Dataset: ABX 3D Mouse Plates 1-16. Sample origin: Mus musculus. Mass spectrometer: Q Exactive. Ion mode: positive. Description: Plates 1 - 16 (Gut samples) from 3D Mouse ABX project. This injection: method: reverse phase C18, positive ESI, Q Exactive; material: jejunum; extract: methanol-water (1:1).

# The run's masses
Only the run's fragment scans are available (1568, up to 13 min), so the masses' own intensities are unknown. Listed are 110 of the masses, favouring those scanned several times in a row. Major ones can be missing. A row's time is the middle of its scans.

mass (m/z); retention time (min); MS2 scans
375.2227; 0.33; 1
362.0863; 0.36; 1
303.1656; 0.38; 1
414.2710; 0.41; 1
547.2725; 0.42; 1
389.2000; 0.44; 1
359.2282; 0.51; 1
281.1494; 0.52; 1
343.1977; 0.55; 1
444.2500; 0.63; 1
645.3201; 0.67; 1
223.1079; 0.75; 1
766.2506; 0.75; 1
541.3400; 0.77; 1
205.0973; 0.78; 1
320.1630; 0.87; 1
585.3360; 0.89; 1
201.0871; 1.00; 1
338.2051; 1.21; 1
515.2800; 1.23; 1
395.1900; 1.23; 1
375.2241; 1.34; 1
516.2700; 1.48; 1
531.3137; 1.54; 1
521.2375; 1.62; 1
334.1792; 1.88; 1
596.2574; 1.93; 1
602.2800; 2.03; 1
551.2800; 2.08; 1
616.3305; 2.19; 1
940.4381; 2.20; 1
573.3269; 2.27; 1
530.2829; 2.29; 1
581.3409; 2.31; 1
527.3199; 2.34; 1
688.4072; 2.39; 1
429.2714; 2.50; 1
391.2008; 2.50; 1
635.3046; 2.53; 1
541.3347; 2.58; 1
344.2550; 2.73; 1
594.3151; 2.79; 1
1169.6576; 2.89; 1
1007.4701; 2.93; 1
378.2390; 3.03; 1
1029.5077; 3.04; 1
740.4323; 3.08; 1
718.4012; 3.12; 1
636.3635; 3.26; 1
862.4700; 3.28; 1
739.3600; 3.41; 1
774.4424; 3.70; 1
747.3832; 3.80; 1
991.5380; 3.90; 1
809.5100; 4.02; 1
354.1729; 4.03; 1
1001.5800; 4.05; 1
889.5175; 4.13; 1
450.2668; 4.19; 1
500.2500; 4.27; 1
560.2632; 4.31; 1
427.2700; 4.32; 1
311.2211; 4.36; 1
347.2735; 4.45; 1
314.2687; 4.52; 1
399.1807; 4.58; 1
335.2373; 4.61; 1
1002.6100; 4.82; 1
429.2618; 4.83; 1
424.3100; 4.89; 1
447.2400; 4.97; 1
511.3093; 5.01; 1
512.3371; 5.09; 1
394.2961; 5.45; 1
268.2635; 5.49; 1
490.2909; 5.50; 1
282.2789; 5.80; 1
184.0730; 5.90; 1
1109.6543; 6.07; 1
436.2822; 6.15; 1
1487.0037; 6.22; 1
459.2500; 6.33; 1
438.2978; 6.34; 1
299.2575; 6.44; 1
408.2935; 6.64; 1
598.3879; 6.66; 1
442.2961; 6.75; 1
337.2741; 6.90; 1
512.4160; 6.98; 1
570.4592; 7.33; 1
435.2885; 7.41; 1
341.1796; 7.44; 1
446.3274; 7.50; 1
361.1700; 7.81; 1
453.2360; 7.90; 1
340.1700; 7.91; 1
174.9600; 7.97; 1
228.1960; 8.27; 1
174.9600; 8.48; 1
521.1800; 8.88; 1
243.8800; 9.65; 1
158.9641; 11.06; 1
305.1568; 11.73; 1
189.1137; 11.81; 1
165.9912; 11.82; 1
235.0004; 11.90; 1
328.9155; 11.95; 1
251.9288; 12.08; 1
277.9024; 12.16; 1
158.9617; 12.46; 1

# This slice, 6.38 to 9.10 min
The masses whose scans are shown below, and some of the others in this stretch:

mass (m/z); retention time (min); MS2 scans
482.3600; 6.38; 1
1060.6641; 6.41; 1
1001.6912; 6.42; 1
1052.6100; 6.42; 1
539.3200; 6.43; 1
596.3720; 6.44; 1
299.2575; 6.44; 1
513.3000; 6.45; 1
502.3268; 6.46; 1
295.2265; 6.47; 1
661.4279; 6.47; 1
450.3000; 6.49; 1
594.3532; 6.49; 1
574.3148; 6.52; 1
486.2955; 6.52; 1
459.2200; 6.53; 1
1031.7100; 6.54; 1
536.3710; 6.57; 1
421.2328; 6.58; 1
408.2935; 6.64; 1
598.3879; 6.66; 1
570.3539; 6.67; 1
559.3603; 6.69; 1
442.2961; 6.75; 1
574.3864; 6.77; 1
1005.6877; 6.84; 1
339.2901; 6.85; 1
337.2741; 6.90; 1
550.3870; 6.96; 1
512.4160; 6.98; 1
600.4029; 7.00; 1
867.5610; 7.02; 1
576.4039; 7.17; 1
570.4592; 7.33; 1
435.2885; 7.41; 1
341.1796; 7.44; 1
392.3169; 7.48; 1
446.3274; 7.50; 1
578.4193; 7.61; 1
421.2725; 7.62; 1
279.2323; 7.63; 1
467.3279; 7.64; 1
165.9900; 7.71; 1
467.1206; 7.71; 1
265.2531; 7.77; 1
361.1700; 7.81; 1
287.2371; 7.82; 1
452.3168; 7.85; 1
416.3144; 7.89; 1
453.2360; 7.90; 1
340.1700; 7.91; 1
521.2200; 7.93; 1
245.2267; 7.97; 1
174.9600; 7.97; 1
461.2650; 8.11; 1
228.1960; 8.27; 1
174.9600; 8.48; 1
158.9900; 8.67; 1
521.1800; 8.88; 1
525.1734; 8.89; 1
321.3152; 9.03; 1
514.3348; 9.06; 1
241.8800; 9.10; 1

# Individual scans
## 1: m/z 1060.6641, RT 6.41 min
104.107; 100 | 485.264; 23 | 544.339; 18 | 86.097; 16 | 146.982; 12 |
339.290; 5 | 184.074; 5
Low-mass fragments fit 104.107 C5H14NO+, 86.097 C5H12N+. Possible markers: 104.107 (choline).

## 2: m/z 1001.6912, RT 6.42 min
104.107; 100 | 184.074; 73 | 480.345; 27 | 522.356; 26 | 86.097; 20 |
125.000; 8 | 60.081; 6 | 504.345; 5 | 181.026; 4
Low-mass fragments fit 104.107 C5H14NO+, 86.097 C5H12N+, 60.081 C3H10N+. Possible markers: 104.107 (choline).

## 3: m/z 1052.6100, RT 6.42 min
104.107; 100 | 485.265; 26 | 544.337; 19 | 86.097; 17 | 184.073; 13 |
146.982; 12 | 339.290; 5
Low-mass fragments fit 104.107 C5H14NO+, 86.097 C5H12N+. Possible markers: 104.107 (choline).

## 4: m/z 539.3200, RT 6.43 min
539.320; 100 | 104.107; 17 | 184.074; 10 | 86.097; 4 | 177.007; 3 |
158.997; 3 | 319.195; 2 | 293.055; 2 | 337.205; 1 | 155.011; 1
Low-mass fragments fit 104.107 C5H14NO+, 86.097 C5H12N+. Possible markers: 104.107 (choline).

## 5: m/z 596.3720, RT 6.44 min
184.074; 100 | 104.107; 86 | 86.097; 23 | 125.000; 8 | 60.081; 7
Tentatively the lipid LPC 24:6 (C32H54NO7P, [M+H]+).
Fragment ions:
  184.074: C5H15NO4P+
  125.000: C2H6O4P+
  104.107: C5H14NO+
  86.097: C5H12N+
  60.081: C3H10N+

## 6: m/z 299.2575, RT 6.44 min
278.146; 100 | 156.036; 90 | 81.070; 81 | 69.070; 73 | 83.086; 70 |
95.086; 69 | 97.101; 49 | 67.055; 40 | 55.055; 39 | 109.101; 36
The ion is C18H35O3+.
Fragment ions:
  109.101: C8H13+ (C10H22O3 lost)
  97.101: C7H13+
  95.086: C7H11+
  83.086: C6H11+
  81.070: C6H9+
  69.070: C5H9+
  67.055: C5H7+
  55.055: C4H7+

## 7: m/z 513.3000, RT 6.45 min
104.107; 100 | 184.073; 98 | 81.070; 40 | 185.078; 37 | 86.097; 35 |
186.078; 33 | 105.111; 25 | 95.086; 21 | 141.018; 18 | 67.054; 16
Low-mass fragments fit 104.107 C5H14NO+, 95.086 C7H11+, 86.097 C5H12N+, 81.070 C6H9+, 67.054 C5H7+. Possible markers: 104.107 (choline).

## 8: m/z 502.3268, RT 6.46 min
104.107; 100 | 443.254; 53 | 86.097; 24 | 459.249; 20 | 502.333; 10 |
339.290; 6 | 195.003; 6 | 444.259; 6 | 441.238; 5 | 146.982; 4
Likely formula C24H50NO6P ([M+Na]+, ion C24H50NNaO6P+). Class: Glycerophospholipids.
Fragment ions:
  502.333: C24H50NNaO6P+ (precursor)
  443.254: C21H41NaO6P+ (C3H9N lost)
  339.290: C21H39O3+
  195.003: C3H9NaO6P+
  146.982: C2H5NaO4P+
  104.107: C5H14NO+
  86.097: C5H12N+

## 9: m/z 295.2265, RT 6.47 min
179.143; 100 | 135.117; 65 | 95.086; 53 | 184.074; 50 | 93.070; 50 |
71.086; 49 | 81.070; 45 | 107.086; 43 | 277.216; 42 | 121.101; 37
Mass differences fit H2O to 277.216. Low-mass fragments fit 135.117 C10H15+, 121.101 C9H13+, 107.086 C8H11+, 95.086 C7H11+, 93.070 C7H9+, 81.070 C6H9+, 71.086 C5H11+.

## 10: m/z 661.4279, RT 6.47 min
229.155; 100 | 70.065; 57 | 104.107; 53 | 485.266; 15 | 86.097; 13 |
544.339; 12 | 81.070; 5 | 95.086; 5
Low-mass fragments fit 104.107 C5H14NO+, 86.097 C5H12N+, 70.065 C4H8N+. Possible markers: 104.107 (choline), 70.065 (proline immonium).

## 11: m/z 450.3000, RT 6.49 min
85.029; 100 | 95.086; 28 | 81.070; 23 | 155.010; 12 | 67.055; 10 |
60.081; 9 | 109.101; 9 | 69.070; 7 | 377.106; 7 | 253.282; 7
Low-mass fragments fit 109.101 C8H13+, 95.086 C7H11+, 85.029 C4H5O2+, 81.070 C6H9+, 69.070 C5H9+, 67.055 C5H7+, 60.081 C3H10N+. Possible markers: 85.029 (the acylcarnitine marker).

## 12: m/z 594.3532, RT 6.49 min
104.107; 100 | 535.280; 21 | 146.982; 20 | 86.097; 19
Tentatively the lipid LPC 22:4 (C30H54NO7P, [M+Na]+).
Fragment ions:
  535.280: C27H45NaO7P+ (C3H9N lost)
  146.982: C2H5NaO4P+
  104.107: C5H14NO+
  86.097: C5H12N+

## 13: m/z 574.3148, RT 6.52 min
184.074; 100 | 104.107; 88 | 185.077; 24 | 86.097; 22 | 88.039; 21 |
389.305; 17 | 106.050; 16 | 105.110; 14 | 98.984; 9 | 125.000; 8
Likely the lipid LPS 22:4 (C28H48NO9P, [M+H]+).
Fragment ions:
  389.305: C25H41O3+ (C3H8NO6P lost)
  184.074: C5H15NO4P+
  125.000: C2H6O4P+
  106.050: C3H8NO3+
  104.107: C5H14NO+
  98.984: H4O4P+
  88.039: C3H6NO2+
  86.097: C5H12N+

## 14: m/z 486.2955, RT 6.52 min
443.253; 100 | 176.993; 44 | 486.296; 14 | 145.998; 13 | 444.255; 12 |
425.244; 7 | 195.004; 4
Likely the lipid LPE O-18:2 (C23H46NO6P, [M+Na]+).
Fragment ions:
  486.296: C23H46NNaO6P+ (precursor)
  443.253: C21H41NaO6P+ (C2H5N lost)
  425.244: C21H39NaO5P+ (C2H7NO lost)
  195.004: C3H9NaO6P+
  176.993: C3H7NaO5P+
  145.998: C2H6NNaO3P+

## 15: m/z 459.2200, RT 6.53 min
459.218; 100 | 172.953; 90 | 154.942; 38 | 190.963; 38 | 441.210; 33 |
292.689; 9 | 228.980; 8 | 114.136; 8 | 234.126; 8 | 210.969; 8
Mass differences fit H2O to 441.210.

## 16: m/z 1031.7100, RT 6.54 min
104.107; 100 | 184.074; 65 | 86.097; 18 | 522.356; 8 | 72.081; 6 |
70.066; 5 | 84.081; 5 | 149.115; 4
Low-mass fragments fit 104.107 C5H14NO+, 86.097 C5H12N+, 72.081 C4H10N+. Possible markers: 104.107 (choline).

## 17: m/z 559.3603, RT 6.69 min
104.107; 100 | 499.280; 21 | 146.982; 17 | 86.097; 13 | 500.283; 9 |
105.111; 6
Low-mass fragments fit 104.107 C5H14NO+, 86.097 C5H12N+. Possible markers: 104.107 (choline).

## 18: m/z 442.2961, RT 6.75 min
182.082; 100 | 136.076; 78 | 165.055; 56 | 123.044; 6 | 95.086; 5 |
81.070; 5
[M+H]+ of C27H39NO4. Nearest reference: FA 18:3 amide of tyrosine; the fit is partial. The chain is known only by its carbons and double bonds. Class: N-acyl amide.
Fragment ions:
  182.082: C9H12NO3+
  165.055: C9H9O3+
  136.076: C8H10NO+
  123.044: C7H7O2+
  95.086: C7H11+
  81.070: C6H9+

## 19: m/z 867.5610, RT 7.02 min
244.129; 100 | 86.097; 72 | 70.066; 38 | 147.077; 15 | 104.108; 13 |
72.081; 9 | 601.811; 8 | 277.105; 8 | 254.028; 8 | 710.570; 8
Low-mass fragments fit 147.077 C5H11N2O3+, 104.108 C5H14NO+, 86.097 C5H12N+, 72.081 C4H10N+, 70.066 C4H8N+. Possible markers: 86.097 (leucine or isoleucine immonium), 70.066 (proline immonium).

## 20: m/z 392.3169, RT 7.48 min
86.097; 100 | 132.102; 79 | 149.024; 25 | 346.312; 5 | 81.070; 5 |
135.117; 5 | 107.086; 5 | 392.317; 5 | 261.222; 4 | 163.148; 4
Likely formula C24H41NO3 ([M+H]+, ion C24H42NO3+). Class: Carboxylic acids and derivatives.
Fragment ions:
  392.317: C24H42NO3+ (precursor)
  346.312: C23H40NO+ (CH2O2 lost)
  261.222: C18H29O+ (C6H13NO2 lost)
  163.148: C12H19+
  149.024: C8H5O3+
  135.117: C10H15+
  132.102: C6H14NO2+
  107.086: C8H11+
  86.097: C5H12N+
  81.070: C6H9+

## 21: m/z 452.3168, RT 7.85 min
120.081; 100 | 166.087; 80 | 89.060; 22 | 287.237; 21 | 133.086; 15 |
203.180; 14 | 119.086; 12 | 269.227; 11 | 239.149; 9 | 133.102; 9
Likely formula C29H41NO3 ([M+H]+, ion C29H42NO3+). Class: Carboxylic acids and derivatives.
Fragment ions:
  287.237: C20H31O+ (C9H11NO2 lost)
  269.227: C20H29+ (C9H13NO3 lost)
  203.180: C15H23+
  166.087: C9H12NO2+
  133.102: C10H13+
  120.081: C8H10N+
  119.086: C9H11+

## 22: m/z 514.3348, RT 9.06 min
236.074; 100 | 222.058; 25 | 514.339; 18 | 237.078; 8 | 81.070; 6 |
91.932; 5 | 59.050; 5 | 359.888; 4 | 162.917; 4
Ranked ion formulas (unconfirmed): C31H48NO3S+ 0.28. Low-mass fragments fit 81.070 C6H9+.

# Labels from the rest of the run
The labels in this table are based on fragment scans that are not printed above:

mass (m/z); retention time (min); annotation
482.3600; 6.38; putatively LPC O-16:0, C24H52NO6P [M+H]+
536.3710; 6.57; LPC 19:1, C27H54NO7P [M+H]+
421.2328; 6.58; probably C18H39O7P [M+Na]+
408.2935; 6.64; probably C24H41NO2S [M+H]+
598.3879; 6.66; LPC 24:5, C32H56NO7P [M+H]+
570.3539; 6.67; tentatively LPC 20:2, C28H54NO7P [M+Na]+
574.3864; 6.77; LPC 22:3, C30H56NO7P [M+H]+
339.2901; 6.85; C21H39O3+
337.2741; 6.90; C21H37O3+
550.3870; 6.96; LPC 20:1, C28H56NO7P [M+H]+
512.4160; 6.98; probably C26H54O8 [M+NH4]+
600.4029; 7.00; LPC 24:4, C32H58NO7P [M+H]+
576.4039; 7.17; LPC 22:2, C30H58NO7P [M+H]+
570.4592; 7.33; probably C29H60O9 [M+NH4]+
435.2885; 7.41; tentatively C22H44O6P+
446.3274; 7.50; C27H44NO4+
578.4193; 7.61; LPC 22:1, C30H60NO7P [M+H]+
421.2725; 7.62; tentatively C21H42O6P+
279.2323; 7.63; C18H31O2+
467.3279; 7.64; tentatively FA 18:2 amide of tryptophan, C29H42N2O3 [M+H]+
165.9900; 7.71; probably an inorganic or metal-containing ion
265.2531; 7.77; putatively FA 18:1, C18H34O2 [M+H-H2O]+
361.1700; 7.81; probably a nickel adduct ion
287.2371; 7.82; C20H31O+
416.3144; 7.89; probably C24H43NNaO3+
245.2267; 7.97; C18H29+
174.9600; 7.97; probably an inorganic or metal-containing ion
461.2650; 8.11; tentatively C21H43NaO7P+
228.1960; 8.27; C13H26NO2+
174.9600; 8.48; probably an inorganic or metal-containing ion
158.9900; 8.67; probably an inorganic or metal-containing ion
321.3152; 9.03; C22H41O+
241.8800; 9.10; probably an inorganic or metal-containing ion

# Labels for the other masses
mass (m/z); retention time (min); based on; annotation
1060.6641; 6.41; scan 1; unlabelled
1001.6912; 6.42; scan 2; unlabelled
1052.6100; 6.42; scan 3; unlabelled
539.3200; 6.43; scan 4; unlabelled
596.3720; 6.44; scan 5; tentatively LPC 24:6, C32H54NO7P [M+H]+
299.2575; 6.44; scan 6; C18H35O3+
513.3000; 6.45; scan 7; unlabelled
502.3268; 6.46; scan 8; probably C24H50NO6P [M+Na]+
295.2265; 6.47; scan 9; unlabelled
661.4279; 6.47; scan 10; unlabelled
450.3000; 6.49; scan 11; unlabelled
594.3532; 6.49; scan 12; tentatively LPC 22:4, C30H54NO7P [M+Na]+
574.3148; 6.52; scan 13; likely LPS 22:4, C28H48NO9P [M+H]+
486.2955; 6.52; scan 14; likely LPE O-18:2, C23H46NO6P [M+Na]+
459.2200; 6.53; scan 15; unlabelled
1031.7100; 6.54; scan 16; unlabelled
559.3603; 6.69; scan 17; unlabelled
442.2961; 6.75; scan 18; tentatively FA 18:3 amide of tyrosine or an isomer, C27H39NO4 [M+H]+
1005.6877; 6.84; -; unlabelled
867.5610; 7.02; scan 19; unlabelled
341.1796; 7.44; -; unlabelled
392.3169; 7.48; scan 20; probably C24H41NO3 [M+H]+
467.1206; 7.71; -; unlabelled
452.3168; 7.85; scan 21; probably C29H41NO3 [M+H]+
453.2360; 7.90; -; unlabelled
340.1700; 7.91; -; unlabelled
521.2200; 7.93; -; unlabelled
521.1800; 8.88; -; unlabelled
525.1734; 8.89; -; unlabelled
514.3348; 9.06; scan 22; unlabelled